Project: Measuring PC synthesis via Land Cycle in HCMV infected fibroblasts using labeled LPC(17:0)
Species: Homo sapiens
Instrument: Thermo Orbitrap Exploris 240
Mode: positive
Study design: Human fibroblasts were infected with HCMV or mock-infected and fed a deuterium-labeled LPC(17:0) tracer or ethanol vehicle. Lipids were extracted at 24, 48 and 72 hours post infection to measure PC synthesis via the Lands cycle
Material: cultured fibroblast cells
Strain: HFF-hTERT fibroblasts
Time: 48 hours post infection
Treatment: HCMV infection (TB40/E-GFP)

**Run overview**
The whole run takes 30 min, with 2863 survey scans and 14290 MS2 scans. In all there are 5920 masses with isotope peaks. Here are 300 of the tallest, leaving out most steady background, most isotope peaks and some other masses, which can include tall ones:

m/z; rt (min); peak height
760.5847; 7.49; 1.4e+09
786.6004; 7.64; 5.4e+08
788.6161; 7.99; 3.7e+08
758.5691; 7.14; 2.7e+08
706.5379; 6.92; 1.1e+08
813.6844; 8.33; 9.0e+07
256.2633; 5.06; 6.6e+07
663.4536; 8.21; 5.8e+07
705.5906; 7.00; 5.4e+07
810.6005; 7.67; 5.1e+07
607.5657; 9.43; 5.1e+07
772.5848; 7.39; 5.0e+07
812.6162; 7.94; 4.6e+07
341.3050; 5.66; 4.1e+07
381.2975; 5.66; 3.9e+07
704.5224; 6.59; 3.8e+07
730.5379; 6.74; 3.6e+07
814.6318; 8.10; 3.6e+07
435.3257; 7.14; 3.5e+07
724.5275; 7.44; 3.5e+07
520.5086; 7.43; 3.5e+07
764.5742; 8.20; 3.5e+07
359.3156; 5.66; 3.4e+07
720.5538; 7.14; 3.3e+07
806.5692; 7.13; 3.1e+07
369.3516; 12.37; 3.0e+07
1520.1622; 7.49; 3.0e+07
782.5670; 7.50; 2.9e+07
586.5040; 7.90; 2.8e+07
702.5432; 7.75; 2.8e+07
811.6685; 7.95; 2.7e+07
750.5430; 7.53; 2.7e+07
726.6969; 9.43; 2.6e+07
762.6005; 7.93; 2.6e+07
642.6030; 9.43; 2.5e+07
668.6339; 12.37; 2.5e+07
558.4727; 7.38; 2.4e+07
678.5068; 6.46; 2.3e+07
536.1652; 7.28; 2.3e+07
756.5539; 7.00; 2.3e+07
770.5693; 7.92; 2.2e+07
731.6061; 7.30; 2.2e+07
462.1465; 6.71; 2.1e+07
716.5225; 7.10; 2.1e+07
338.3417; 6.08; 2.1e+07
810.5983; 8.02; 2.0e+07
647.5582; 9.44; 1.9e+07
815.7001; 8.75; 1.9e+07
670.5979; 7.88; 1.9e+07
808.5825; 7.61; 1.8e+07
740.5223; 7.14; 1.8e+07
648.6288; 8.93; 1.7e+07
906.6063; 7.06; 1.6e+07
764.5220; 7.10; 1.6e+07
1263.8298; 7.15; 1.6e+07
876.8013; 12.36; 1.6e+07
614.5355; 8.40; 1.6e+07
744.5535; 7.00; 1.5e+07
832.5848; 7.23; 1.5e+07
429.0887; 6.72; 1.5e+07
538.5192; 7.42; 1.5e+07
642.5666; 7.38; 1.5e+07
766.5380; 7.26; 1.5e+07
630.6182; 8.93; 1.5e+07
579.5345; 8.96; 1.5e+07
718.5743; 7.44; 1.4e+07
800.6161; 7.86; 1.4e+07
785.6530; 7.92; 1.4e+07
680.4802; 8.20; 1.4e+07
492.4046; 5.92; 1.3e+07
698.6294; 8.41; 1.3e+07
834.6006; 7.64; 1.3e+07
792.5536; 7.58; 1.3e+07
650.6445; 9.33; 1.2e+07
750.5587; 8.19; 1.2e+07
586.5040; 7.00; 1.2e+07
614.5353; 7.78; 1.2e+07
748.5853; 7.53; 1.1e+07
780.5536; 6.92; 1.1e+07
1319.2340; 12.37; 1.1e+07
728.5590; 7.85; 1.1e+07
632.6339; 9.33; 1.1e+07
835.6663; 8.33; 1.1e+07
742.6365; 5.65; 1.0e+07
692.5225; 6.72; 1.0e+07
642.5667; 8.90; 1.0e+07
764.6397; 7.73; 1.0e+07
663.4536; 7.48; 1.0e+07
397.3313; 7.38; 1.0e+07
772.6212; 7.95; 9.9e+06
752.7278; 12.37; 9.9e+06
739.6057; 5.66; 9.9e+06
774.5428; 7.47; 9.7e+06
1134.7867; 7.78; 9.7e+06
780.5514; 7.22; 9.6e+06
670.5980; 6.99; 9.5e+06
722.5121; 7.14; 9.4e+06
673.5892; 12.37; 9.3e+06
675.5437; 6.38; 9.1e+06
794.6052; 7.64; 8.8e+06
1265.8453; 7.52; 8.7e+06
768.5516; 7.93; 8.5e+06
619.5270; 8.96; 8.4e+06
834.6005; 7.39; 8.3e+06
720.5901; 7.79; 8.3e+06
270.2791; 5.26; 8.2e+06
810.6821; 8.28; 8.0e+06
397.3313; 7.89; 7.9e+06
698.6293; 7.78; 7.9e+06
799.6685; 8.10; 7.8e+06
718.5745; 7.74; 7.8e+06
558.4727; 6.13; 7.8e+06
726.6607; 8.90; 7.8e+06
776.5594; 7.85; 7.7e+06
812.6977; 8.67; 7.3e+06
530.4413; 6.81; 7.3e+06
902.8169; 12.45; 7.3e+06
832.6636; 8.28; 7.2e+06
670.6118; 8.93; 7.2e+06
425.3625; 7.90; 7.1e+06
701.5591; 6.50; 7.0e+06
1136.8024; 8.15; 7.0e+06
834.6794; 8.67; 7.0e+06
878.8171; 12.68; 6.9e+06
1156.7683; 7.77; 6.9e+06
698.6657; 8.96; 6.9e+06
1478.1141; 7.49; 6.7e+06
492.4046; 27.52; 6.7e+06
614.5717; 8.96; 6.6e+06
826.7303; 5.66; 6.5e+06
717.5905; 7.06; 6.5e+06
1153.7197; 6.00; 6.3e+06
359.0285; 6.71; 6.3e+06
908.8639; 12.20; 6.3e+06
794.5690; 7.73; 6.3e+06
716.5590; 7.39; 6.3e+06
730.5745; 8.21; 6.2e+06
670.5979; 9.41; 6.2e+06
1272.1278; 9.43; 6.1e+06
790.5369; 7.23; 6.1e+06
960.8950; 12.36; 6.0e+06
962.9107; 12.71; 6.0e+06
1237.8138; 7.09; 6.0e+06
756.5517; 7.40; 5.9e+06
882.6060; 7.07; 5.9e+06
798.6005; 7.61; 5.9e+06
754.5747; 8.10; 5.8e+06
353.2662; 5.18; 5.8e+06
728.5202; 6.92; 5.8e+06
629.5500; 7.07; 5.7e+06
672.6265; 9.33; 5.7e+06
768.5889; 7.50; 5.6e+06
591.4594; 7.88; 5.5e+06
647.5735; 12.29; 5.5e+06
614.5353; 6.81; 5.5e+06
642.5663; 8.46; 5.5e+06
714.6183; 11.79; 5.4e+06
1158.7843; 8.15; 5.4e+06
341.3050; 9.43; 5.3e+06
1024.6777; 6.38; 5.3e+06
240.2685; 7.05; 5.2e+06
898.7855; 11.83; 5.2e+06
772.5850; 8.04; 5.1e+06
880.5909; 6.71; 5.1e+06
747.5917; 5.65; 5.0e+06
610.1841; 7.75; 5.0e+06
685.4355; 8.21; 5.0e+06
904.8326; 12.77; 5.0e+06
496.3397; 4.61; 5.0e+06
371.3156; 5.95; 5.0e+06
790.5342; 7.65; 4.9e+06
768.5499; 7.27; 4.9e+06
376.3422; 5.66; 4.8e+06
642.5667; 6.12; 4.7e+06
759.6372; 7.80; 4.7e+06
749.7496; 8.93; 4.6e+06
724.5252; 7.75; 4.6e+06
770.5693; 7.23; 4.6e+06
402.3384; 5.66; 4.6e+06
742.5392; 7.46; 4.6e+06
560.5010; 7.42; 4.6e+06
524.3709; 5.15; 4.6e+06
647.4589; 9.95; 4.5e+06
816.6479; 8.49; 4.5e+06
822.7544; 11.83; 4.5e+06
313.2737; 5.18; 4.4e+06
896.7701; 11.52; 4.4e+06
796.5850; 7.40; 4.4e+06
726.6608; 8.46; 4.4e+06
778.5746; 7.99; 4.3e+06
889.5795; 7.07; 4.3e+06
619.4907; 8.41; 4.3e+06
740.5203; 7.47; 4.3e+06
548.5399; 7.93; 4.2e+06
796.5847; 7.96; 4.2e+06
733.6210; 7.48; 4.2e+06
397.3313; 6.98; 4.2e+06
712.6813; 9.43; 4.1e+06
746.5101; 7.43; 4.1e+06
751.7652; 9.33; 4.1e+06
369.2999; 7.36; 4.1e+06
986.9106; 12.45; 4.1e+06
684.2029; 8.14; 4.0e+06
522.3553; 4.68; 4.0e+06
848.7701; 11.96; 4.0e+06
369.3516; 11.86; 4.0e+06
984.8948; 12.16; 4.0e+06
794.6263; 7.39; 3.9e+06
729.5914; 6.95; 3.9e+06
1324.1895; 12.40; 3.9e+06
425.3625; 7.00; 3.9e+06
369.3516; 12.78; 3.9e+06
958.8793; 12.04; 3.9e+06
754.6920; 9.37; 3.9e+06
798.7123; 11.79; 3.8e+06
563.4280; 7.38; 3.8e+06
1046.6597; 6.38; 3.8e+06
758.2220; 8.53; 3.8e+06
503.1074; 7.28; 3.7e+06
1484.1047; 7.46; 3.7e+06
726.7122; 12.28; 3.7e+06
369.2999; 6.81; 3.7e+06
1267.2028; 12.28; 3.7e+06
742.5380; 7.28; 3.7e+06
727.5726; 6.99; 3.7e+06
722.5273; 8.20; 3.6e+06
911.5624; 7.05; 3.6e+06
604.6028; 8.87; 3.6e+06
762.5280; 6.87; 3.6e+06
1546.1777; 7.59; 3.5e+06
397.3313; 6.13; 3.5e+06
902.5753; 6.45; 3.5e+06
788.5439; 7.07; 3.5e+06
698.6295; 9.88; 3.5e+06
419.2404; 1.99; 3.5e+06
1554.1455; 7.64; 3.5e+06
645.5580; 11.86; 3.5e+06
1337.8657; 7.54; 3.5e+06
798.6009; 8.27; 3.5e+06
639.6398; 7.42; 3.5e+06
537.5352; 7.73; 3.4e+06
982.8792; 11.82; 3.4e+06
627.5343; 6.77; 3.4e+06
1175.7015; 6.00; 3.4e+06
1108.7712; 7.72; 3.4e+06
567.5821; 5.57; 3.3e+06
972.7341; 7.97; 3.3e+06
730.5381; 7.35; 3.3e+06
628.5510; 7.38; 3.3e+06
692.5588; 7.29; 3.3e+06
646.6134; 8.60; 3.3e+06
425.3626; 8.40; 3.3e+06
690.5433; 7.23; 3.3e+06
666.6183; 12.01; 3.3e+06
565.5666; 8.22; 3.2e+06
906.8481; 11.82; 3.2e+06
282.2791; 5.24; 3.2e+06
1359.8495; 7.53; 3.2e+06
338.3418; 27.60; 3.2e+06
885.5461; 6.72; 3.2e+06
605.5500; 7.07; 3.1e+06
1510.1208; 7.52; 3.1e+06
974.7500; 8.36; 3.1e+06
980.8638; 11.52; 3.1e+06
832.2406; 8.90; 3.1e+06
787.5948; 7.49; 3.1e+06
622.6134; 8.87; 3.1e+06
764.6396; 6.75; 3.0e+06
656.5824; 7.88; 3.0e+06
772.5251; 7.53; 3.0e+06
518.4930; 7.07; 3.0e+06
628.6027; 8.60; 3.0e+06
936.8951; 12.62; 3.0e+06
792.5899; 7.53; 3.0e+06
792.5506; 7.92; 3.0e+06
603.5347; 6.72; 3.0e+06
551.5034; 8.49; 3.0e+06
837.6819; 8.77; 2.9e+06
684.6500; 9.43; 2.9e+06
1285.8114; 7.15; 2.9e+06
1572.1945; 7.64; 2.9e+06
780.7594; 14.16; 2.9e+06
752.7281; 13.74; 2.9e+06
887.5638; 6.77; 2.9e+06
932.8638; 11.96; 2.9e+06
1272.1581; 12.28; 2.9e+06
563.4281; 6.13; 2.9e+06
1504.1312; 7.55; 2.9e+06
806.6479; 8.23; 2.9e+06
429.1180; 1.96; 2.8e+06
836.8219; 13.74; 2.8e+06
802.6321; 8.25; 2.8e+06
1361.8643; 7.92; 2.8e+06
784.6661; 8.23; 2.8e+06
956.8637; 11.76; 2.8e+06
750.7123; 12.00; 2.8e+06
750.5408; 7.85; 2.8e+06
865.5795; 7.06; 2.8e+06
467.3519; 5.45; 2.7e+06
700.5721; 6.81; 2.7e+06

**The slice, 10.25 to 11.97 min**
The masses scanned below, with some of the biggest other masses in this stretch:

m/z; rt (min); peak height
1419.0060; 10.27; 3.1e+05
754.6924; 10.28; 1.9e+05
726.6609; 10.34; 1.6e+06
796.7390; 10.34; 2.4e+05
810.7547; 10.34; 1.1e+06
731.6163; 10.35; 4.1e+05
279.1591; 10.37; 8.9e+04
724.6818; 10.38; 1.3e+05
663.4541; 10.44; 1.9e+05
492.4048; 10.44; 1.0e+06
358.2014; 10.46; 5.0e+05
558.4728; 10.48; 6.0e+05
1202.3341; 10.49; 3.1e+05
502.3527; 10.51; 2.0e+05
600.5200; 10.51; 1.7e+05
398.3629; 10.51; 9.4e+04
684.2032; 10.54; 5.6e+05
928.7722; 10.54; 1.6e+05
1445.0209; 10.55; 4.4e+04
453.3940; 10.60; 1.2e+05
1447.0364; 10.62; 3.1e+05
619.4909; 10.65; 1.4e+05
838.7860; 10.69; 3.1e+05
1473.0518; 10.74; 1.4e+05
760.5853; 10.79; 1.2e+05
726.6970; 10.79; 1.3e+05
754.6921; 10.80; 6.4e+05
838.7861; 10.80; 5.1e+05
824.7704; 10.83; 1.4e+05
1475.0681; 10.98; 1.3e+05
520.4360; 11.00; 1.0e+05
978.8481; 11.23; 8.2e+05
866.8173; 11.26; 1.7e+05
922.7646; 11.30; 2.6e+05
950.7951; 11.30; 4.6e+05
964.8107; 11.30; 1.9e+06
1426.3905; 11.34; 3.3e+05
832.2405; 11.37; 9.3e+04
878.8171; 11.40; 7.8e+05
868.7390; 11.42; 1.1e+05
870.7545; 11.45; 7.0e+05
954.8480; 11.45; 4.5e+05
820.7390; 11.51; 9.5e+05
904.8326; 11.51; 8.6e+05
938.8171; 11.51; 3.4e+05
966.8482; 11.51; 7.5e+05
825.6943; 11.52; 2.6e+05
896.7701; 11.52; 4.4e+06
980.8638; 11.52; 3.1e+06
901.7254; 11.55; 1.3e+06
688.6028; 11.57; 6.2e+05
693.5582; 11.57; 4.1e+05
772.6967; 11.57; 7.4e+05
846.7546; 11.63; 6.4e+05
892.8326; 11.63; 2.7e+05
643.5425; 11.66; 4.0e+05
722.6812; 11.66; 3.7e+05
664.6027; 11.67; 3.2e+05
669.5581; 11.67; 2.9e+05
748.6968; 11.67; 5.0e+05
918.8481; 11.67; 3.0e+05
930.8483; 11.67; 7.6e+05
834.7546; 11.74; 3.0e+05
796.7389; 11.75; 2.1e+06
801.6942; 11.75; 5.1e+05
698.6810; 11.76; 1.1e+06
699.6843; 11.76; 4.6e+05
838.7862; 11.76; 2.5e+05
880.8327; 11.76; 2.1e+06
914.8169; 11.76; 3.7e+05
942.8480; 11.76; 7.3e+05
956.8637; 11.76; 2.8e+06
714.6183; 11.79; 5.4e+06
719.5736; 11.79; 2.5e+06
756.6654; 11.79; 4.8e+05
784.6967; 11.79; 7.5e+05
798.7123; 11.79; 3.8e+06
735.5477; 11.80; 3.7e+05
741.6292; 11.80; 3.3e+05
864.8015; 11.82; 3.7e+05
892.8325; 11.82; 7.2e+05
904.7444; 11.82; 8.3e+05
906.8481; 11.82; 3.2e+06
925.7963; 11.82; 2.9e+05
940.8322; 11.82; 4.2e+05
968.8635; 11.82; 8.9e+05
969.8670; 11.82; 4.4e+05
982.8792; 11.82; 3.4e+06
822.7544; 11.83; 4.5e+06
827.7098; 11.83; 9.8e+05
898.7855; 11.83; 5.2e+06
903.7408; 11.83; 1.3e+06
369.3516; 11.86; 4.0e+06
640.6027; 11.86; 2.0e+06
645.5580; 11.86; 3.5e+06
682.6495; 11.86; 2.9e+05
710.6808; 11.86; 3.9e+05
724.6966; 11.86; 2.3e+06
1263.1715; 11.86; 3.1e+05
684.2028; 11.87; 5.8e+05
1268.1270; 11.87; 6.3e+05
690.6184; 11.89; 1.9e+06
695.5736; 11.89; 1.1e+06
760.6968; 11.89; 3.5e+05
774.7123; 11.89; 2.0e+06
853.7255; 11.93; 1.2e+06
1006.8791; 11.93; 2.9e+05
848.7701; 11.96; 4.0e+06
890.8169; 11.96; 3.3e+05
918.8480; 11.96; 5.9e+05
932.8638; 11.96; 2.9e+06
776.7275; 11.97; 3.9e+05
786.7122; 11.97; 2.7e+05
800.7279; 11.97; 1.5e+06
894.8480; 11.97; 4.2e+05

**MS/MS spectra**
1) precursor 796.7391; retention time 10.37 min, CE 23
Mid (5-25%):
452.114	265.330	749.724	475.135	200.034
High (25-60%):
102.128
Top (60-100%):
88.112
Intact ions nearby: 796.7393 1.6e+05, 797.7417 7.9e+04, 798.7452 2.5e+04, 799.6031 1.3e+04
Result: Composition C49H98NO6+; not identified further.

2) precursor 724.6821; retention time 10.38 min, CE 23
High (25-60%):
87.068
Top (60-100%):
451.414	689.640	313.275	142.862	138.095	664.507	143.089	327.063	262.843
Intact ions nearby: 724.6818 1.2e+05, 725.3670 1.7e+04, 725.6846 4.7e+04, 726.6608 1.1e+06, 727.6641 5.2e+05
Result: Tentative composition C45H90NO5+.

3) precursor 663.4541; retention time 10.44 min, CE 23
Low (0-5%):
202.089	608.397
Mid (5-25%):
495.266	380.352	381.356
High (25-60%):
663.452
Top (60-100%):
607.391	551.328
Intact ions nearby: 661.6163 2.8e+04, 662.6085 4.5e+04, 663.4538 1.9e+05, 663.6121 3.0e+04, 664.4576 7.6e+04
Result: [M+H]+ of C42H63O4P, probably Tris(2,4-di-tert-butylphenyl)phosphate, CC(C)(C)c1ccc(OP(=O)(Oc2ccc(C(C)(C)C)cc2C(C)(C)C)Oc2ccc(C(C)(C)C)cc2C(C)(C)C)c(C(C)(C)C)c1. Likely class: Organic phosphoric acids and derivatives.
Assigned peaks:
  663.452: C42H64O4P+ precursor
  607.391: C38H56O4P+
  551.328: C34H48O4P+
  495.266: C30H40O4P+
Ranked candidates for C42H63O4P [M+H]+:
  0.78 Tris(2,4-di-tert-butylphenyl)phosphate, CC(C)(C)c1ccc(OP(=O)(Oc2ccc(C(C)(C)C)cc2C(C)(C)C)Oc2ccc(C(C)(C)C)cc2C(C)(C)C)c(C(C)(C)C)c1
  0.22 none of these

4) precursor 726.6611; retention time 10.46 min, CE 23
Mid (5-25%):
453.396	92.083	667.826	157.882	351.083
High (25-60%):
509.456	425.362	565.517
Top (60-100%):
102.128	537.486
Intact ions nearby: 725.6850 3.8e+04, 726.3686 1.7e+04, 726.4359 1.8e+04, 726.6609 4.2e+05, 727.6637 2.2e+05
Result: Composition C44H88NO6+; not identified further. Likely class: Glycerolipids. A better scan would help confirm this.
Assigned peaks:
  537.486: C34H65O4+
  509.456: C32H61O4+
  425.362: C26H49O4+

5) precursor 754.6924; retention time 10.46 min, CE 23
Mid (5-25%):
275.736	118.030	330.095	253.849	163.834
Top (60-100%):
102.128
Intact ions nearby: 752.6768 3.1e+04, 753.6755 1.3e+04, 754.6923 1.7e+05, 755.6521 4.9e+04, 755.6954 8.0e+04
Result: Tentative composition C46H92NO6+.

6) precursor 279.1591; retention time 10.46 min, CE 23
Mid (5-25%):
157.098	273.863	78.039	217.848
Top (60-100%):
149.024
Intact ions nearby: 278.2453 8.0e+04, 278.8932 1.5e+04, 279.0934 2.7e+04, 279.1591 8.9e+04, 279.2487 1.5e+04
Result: Likely formula C16H22O4 ([M+H]+, ion C16H23O4+). Likely class: Benzene and substituted derivatives.
Assigned peaks:
  149.024: C8H5O3+
Ranked candidates for C16H22O4 [M+H]+:
  0.11 Diisobutyl phthalate, CC(C)COC(=O)c1ccccc1C(=O)OCC(C)C
  0.04 Dibutyl phthalate, CCCCOC(=O)c1ccccc1C(=O)OCCCC
  0.04 Octyl hydrogen phthalate, CCCCCCCCOC(=O)c1ccccc1C(=O)O
  0.81 none of these

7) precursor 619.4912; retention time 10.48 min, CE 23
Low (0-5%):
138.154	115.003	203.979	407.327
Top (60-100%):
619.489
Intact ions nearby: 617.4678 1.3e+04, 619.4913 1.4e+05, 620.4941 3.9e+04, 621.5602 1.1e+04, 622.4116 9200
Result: Tentative composition C36H68NaO6+. Another ion of the same compound would help confirm this.

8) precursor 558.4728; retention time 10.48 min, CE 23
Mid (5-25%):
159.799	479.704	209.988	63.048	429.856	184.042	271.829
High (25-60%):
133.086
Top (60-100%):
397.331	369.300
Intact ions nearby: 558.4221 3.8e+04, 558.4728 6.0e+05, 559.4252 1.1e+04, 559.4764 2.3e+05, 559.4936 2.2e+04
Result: Tentative composition C32H64NO6+.
Assigned peaks:
  397.331: C24H45O4+
  369.300: C22H41O4+

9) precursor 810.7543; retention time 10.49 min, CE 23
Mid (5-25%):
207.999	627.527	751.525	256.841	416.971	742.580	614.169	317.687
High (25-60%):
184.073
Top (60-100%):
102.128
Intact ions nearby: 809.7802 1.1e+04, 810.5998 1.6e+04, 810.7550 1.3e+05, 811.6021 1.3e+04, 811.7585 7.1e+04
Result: Tentative composition C50H100NO6+. A better scan would help confirm this.
Assigned peaks:
  102.128: C6H16N+

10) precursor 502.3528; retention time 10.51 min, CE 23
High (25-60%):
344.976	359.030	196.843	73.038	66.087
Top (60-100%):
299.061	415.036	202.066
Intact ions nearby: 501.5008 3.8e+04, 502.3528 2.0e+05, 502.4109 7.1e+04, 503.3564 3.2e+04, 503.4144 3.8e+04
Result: Reads as siloxane background ion. A better scan would help confirm this.

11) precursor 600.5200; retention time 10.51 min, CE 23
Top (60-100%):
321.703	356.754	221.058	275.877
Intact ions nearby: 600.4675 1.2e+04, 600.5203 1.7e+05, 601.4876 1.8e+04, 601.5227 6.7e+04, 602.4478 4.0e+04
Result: Reads as inorganic or metal-containing ion.

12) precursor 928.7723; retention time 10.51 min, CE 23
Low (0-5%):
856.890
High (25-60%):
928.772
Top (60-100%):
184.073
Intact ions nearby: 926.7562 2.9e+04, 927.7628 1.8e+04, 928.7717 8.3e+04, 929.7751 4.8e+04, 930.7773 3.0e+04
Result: Fragments are those of a phosphatidylcholine. Mass fits PC 46:1, C54H106NO8P, as [M+H]+. Sum composition; the individual chains are not resolved.
Assigned peaks:
  928.772: C54H107NO8P+ precursor
  184.073: C5H15NO4P+

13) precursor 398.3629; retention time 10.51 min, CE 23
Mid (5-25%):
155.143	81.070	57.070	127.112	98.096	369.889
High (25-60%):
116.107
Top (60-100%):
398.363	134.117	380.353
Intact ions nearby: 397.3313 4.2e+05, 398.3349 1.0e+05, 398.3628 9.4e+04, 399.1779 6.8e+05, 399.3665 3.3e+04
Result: A weak lead: FA 18:1 amide of diisopropanolamine, C24H47NO3, [M+H]+. The spectrum may be mixed.
Assigned peaks:
  398.363: C24H48NO3+ precursor
  380.353: C24H46NO2+
  155.143: C10H19O+
  134.117: C6H16NO2+
  127.112: C8H15O+
  116.107: C6H14NO+
  98.096: C6H12N+
  81.070: C6H9+
  57.070: C4H9+

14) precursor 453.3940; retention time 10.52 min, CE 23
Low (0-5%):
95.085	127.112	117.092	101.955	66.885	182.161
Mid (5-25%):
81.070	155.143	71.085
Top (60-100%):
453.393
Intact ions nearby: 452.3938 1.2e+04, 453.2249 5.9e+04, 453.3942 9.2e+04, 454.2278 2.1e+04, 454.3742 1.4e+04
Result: Tentative composition C28H53O4+.
Assigned peaks:
  453.393: C28H53O4+ precursor
  155.143: C10H19O+
  127.112: C8H15O+
  117.092: C6H13O2+
  95.085: C7H11+
  81.070: C6H9+
  71.085: C5H11+

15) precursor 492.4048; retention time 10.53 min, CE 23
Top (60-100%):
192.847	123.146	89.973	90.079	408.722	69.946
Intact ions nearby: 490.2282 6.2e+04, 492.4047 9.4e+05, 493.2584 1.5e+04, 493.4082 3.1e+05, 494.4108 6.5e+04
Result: Tentative composition C30H54NO4+. A better scan would help confirm this. Some main peaks are unassigned, so the spectrum may be mixed.

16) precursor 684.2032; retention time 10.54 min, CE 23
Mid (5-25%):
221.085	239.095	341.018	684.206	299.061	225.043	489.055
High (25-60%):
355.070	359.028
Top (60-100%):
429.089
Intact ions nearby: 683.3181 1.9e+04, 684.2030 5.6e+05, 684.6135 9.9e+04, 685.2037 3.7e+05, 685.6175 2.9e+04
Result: Reads as siloxane background ion.

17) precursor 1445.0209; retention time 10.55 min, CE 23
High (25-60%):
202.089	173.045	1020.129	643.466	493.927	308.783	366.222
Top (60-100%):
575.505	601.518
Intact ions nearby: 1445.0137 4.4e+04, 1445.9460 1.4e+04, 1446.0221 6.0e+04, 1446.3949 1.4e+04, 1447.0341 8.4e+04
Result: Tentative composition C79H148NO17P2+. Some main peaks are unassigned, so the spectrum may be mixed.

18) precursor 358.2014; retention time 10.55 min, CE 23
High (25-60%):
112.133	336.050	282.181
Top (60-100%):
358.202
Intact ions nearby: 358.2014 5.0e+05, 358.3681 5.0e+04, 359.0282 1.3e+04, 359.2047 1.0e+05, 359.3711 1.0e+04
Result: Tentative composition C21H28NO4+. A better scan would help confirm this.

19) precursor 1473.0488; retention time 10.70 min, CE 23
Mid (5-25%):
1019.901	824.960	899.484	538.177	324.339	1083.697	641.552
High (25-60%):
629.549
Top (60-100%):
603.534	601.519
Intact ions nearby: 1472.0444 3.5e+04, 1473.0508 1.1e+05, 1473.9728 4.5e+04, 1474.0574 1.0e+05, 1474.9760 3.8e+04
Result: Tentative composition C81H152NO17P2+. A better scan would help confirm this. Some main peaks are unassigned, so the spectrum may be mixed.

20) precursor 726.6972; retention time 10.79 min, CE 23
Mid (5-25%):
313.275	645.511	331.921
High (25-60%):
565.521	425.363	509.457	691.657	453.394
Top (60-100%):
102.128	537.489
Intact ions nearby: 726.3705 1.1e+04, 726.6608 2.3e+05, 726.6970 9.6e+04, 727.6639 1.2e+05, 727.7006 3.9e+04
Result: Tentative composition C45H92NO5+. Some main peaks are unassigned, so the spectrum may be mixed. The spectrum may be mixed.

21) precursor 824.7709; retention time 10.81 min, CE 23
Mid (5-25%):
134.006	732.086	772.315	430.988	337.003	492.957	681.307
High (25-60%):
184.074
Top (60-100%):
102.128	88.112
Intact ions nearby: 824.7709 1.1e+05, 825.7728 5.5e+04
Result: Composition C51H102NO6+; not identified further.

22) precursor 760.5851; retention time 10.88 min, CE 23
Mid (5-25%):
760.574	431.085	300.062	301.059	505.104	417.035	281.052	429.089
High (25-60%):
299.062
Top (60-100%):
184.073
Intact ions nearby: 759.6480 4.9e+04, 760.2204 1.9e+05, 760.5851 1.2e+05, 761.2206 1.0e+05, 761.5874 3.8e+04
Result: Likely formula C42H82NO8P ([M+H]+, ion C42H83NO8P+). The spectrum may be mixed.

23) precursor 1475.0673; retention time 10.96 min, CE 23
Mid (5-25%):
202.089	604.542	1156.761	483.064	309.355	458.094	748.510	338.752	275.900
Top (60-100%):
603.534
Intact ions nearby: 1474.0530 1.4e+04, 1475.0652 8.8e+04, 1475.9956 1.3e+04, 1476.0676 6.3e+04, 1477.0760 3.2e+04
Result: Tentative composition C81H154NO17P2+. Some main peaks are unassigned, so the spectrum may be mixed.

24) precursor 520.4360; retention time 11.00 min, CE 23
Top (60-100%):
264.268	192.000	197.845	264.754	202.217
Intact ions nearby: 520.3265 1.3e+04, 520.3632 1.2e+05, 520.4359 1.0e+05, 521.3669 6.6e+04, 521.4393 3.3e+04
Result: Tentative composition C32H58NO4+. Some main peaks are unassigned, so the spectrum may be mixed. The spectrum may be mixed.

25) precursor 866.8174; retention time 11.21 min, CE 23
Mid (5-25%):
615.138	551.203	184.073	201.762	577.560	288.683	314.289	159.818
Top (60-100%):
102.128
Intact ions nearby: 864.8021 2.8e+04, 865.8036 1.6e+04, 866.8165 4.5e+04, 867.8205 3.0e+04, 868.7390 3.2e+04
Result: Tentative composition C54H108NO6+.

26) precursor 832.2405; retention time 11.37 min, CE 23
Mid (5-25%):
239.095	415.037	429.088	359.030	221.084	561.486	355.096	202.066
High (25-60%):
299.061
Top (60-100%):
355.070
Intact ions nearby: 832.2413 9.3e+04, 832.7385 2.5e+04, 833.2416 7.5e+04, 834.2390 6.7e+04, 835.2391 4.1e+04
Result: Reads as siloxane background ion.

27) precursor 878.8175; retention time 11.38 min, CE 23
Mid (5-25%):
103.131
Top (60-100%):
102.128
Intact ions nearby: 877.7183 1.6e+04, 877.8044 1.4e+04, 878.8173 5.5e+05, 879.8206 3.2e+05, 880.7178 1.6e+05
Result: Composition C55H108NO6+; not identified further.

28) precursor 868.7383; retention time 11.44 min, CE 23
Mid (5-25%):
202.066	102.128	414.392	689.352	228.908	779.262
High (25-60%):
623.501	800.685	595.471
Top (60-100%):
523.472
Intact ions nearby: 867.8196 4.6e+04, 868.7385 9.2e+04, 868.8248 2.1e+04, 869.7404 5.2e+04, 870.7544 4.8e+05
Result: Tentative composition C55H98NO6+. Likely class: Glycerolipids.
Assigned peaks:
  623.501: C41H67O4+
  595.471: C39H63O4+
  523.472: C33H63O4+
  202.066: C15H8N+

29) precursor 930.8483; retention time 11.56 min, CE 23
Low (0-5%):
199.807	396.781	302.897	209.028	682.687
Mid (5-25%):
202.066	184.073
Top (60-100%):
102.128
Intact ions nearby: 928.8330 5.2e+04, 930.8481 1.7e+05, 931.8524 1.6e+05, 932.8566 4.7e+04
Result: Composition C59H112NO6+; not identified further.
Assigned peaks:
  682.687: C47H88NO+

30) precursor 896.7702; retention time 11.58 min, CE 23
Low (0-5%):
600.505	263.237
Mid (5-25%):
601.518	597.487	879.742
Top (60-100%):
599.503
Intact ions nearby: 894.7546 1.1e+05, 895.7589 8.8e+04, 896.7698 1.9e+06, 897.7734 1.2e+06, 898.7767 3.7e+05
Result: triacylglycerol; TG 54:6; C57H98O6; [M+NH4]+.
Assigned peaks:
  879.742: C57H99O6+
  601.518: C39H69O4+
  599.503: C39H67O4+
  597.487: C39H65O4+

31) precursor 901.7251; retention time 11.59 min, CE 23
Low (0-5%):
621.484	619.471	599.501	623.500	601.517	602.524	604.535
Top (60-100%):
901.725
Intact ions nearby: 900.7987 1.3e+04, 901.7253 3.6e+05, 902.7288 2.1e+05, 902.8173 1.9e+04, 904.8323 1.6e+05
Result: Elutes with scan 30, and together they fit one molecule, C57H98O6, as [M+NH4]+ there and [M+Na]+ here. The ion is then C57H98NaO6+.
Assigned peaks:
  901.725: C57H98NaO6+ precursor
  623.500: C39H68NaO4+
  621.484: C39H66NaO4+
  601.517: C37H70NaO4+
  599.501: C37H68NaO4+

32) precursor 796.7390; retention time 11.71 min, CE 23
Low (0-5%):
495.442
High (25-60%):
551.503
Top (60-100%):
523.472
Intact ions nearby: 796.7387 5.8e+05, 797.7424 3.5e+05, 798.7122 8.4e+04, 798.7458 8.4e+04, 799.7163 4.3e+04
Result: Lipid: TG 46:0 (C49H94O6, [M+NH4]+).
Assigned peaks:
  551.503: C35H67O4+
  523.472: C33H63O4+

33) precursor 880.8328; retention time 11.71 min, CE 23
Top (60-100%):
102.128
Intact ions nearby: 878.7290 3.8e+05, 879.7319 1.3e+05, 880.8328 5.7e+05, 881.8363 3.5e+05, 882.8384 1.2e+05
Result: Composition C55H110NO6+; not identified further.

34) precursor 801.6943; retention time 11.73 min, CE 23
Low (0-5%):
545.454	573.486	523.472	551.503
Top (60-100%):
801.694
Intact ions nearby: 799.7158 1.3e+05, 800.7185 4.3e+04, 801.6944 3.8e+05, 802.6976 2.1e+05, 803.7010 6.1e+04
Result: Comes out with scan 32, and together they fit one molecule, C49H94O6, as [M+NH4]+ there and [M+Na]+ here. The ion is then C49H94NaO6+.
Assigned peaks:
  801.694: C49H94NaO6+ precursor
  573.486: C35H66NaO4+
  551.503: C35H67O4+
  545.454: C33H62NaO4+
  523.472: C33H63O4+

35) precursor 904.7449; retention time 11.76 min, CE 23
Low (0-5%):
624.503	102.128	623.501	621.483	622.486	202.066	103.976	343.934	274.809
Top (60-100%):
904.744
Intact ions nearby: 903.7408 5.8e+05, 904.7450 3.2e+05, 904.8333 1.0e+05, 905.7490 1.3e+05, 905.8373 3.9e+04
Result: Composition C57H100NaO6+; not identified further. What was isolated is the M+1 isotope of that ion.

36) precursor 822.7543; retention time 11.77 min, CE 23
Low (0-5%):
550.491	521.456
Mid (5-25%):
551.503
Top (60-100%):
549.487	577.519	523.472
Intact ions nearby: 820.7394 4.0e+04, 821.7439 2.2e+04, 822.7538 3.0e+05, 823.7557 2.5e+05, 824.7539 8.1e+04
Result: Level 3: TG 48:1 | C51H96O6 | [M+NH4]+.
Assigned peaks:
  577.519: C37H69O4+
  551.503: C35H67O4+
  549.487: C35H65O4+
  523.472: C33H63O4+

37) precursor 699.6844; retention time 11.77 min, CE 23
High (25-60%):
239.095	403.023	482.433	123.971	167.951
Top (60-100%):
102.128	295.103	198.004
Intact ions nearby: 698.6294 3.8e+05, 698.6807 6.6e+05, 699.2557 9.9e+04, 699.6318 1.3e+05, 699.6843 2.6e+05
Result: Tentative composition C47H88NO2+. What was isolated is the M+1 isotope of that ion. The spectrum may be mixed.

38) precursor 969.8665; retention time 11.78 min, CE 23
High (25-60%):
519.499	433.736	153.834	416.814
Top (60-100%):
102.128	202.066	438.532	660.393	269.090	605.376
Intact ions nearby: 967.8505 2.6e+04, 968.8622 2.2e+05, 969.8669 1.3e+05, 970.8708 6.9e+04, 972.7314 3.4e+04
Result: Tentative composition C62H114NO6+. What was isolated is the M+1 isotope of that ion.

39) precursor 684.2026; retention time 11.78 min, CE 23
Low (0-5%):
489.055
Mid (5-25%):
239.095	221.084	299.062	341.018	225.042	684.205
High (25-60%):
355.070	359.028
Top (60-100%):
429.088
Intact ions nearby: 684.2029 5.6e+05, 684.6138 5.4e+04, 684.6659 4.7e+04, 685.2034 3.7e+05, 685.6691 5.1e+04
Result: Reads as siloxane background ion.

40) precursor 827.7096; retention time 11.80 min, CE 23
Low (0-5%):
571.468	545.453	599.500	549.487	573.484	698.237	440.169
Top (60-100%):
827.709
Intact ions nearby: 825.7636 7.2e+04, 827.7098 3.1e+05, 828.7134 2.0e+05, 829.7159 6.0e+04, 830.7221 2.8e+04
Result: Appears at about the same time as scan 36, and the two masses fit one molecule, C51H96O6, as [M+NH4]+ there and [M+Na]+ here. So this ion is probably C51H96NaO6+.
Assigned peaks:
  827.709: C51H96NaO6+ precursor
  599.500: C37H68NaO4+
  573.484: C35H66NaO4+
  571.468: C35H64NaO4+
  549.487: C35H65O4+
  545.453: C33H62NaO4+

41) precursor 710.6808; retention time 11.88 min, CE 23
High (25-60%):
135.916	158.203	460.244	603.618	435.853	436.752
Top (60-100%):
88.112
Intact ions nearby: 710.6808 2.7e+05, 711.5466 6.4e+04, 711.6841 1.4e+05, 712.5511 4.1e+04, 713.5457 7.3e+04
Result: Tentative composition C48H88NO2+. Some main peaks are unassigned, so the spectrum may be mixed.

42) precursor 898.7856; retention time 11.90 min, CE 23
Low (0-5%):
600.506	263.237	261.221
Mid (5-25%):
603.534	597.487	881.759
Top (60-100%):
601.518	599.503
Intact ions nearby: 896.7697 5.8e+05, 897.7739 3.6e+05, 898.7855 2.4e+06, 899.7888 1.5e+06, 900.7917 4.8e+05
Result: Lipid: TG 54:5 (C57H100O6, [M+NH4]+).
Assigned peaks:
  881.759: C57H101O6+
  603.534: C39H71O4+
  601.518: C39H69O4+
  599.503: C39H67O4+
  597.487: C39H65O4+
  263.237: C18H31O+

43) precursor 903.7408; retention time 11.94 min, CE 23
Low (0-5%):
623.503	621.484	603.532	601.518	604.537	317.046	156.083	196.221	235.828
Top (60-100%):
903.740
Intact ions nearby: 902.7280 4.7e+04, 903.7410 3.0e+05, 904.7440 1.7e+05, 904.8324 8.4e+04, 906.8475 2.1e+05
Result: Comes out with scan 42, and the two masses fit one molecule, C57H100O6, as [M+NH4]+ there and [M+Na]+ here. So this ion is probably C57H100NaO6+.
Assigned peaks:
  903.740: C57H100NaO6+ precursor
  623.503: C41H67O4+
  621.484: C39H66NaO4+
  603.532: C37H72NaO4+

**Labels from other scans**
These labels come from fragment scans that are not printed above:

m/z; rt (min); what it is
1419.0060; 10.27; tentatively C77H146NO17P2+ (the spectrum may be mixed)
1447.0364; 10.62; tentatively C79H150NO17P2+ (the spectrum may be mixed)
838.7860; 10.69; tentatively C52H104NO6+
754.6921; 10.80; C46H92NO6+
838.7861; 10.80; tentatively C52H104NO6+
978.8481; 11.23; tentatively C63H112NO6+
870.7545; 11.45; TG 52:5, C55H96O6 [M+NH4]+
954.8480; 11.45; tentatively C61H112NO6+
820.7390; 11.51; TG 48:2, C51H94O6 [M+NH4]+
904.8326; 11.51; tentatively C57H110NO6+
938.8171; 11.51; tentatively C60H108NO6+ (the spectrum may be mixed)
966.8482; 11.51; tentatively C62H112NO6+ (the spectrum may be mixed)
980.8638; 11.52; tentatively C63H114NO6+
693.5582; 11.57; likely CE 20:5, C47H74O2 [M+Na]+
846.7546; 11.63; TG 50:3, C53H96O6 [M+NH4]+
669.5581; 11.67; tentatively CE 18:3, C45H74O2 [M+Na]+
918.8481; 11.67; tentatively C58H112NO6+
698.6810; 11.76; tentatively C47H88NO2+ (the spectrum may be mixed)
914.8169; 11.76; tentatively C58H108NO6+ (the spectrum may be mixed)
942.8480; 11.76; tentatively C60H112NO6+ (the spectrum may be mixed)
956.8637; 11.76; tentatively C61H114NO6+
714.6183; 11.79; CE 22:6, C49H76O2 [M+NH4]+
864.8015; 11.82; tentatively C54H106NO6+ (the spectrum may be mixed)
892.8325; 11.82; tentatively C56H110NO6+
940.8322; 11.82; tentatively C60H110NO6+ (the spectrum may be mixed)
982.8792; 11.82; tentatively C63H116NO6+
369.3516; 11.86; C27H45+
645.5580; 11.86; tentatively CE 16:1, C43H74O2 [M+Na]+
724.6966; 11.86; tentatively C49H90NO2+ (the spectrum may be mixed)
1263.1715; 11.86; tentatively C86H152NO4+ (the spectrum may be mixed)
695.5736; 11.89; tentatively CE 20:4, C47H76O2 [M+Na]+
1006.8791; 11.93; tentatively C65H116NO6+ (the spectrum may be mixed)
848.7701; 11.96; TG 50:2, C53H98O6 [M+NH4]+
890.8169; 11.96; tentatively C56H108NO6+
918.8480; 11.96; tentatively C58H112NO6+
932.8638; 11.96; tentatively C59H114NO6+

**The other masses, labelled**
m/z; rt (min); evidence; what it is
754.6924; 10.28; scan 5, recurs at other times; tentatively C46H92NO6+ (perhaps background, or a peak's tail)
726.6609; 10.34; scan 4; probably C44H88NO6+
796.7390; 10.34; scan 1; C49H98NO6+
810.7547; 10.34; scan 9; tentatively C50H100NO6+
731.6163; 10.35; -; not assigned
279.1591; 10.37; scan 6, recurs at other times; probably C16H22O4 [M+H]+ (perhaps background, or a peak's tail)
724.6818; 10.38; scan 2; tentatively C45H90NO5+
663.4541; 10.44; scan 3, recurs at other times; likely Tris(2,4-di-tert-butylphenyl)phosphate, C42H63O4P [M+H]+, usually a lab contaminant (perhaps background, or a peak's tail)
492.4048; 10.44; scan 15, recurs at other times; tentatively C30H54NO4+ (the spectrum may be mixed) (perhaps background, or a peak's tail)
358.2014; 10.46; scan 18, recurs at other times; tentatively C21H28NO4+ (perhaps background, or a peak's tail)
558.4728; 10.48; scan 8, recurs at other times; tentatively C32H64NO6+ (perhaps background, or a peak's tail)
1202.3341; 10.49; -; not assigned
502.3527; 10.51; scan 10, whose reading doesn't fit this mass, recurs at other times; not assigned (perhaps background, or a peak's tail)
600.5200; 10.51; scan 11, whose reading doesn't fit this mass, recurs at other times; not assigned (perhaps background, or a peak's tail)
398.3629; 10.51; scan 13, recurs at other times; tentatively FA 18:1 amide of diisopropanolamine, C24H47NO3 [M+H]+ (the spectrum may be mixed), usually a lab contaminant (perhaps background, or a peak's tail)
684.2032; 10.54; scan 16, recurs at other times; probably a siloxane background ion (perhaps background, or a peak's tail)
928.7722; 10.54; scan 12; PC 46:1, C54H106NO8P [M+H]+
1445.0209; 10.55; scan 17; tentatively C79H148NO17P2+ (the spectrum may be mixed)
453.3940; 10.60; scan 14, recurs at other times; tentatively C28H53O4+ (perhaps background, or a peak's tail)
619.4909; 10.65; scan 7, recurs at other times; tentatively C36H68NaO6+ (perhaps background, or a peak's tail)
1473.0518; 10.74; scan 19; tentatively C81H152NO17P2+ (the spectrum may be mixed)
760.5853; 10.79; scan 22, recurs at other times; probably C42H82NO8P [M+H]+ (the spectrum may be mixed) (perhaps background, or a peak's tail)
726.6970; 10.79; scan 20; tentatively C45H92NO5+ (the spectrum may be mixed)
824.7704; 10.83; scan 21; C51H102NO6+
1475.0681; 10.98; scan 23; tentatively C81H154NO17P2+ (the spectrum may be mixed)
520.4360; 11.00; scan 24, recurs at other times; tentatively C32H58NO4+ (the spectrum may be mixed) (perhaps background, or a peak's tail)
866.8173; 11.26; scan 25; tentatively C54H108NO6+
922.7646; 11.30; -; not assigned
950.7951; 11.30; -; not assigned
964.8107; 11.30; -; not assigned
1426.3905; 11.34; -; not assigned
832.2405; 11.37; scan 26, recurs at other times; probably a siloxane background ion (perhaps background, or a peak's tail)
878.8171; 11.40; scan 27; C55H108NO6+
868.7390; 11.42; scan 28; tentatively C55H98NO6+
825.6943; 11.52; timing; probably [M+Na]+ of the molecule that gives 820.7390 (TG 48:2)
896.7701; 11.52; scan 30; TG 54:6, C57H98O6 [M+NH4]+
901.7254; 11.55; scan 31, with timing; probably [M+Na]+ of the molecule that gives 896.7701 (TG 54:6)
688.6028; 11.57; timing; probably [M+NH4]+ of the molecule that gives 693.5582 (likely CE 20:5)
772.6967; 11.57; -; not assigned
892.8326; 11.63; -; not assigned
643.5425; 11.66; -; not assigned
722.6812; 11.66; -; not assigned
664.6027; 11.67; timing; probably [M+NH4]+ of the molecule that gives 669.5581 (tentatively CE 18:3)
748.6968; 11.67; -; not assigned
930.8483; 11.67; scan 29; C59H112NO6+
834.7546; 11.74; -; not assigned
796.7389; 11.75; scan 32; TG 46:0, C49H94O6 [M+NH4]+
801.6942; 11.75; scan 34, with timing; probably [M+Na]+ of the molecule that gives 796.7389 (TG 46:0)
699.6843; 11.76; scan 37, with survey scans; probably an isotope peak of 698.6810
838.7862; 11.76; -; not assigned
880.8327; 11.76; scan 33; C55H110NO6+
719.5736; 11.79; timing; probably [M+Na]+ of the molecule that gives 714.6183 (CE 22:6)
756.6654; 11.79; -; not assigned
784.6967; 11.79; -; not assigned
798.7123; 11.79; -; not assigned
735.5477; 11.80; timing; probably [M+K]+ of the molecule that gives 714.6183 (CE 22:6)
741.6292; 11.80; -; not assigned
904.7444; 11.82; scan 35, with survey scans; probably an isotope peak of 903.7408
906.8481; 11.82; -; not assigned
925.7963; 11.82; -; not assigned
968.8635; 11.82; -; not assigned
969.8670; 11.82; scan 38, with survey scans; probably an isotope peak of 968.8635
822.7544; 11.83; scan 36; TG 48:1, C51H96O6 [M+NH4]+
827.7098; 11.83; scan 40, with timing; probably [M+Na]+ of the molecule that gives 822.7544 (TG 48:1)
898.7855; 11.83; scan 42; TG 54:5, C57H100O6 [M+NH4]+
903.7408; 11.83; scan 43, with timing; probably [M+Na]+ of the molecule that gives 898.7855 (TG 54:5)
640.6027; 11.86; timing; probably [M+NH4]+ of the molecule that gives 645.5580 (tentatively CE 16:1)
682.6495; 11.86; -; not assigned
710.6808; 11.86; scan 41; tentatively C48H88NO2+ (the spectrum may be mixed)
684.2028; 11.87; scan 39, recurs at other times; probably a siloxane background ion (perhaps background, or a peak's tail)
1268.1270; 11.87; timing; probably [2M+Na]+ of the molecule that gives 645.5580 (tentatively CE 16:1)
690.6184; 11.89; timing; probably [M+NH4]+ of the molecule that gives 695.5736 (tentatively CE 20:4)
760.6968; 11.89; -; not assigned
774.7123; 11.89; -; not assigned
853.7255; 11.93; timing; probably [M+Na]+ of the molecule that gives 848.7701 (TG 50:2)
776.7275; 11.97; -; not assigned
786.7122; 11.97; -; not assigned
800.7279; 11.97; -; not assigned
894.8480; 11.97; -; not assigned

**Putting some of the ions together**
- At 11.51 min, 2 masses probably come from one molecule, TG 48:2 (C51H94O6): 820.7390 [M+NH4]+ and 825.6943 [M+Na]+.
- At 11.52 min, 2 masses probably come from one molecule, TG 54:6 (C57H98O6): 896.7701 [M+NH4]+ and 901.7254 [M+Na]+.
- At 11.57 min, 2 masses probably come from one molecule, likely CE 20:5 (C47H74O2): 693.5582 [M+Na]+ and 688.6028 [M+NH4]+.
- At 11.67 min, 2 masses probably come from one molecule, tentatively CE 18:3 (C45H74O2): 669.5581 [M+Na]+ and 664.6027 [M+NH4]+.
- At 11.75 min, 2 masses probably come from one molecule, TG 46:0 (C49H94O6): 796.7389 [M+NH4]+ and 801.6942 [M+Na]+.
- At 11.79 min, 3 masses probably come from one molecule, CE 22:6 (C49H76O2): 714.6183 [M+NH4]+, 719.5736 [M+Na]+ and 735.5477 [M+K]+.
- At 11.83 min, 2 masses probably come from one molecule, TG 54:5 (C57H100O6): 898.7855 [M+NH4]+ and 903.7408 [M+Na]+.
- At 11.83 min, 2 masses probably come from one molecule, TG 48:1 (C51H96O6): 822.7544 [M+NH4]+ and 827.7098 [M+Na]+.
- At 11.86 min, 3 masses probably come from one molecule, tentatively CE 16:1 (C43H74O2): 645.5580 [M+Na]+, 640.6027 [M+NH4]+ and 1268.1270 [2M+Na]+.
- At 11.89 min, 2 masses probably come from one molecule, tentatively CE 20:4 (C47H76O2): 695.5736 [M+Na]+ and 690.6184 [M+NH4]+.
- At 11.96 min, 2 masses probably come from one molecule, TG 50:2 (C53H98O6): 848.7701 [M+NH4]+ and 853.7255 [M+Na]+.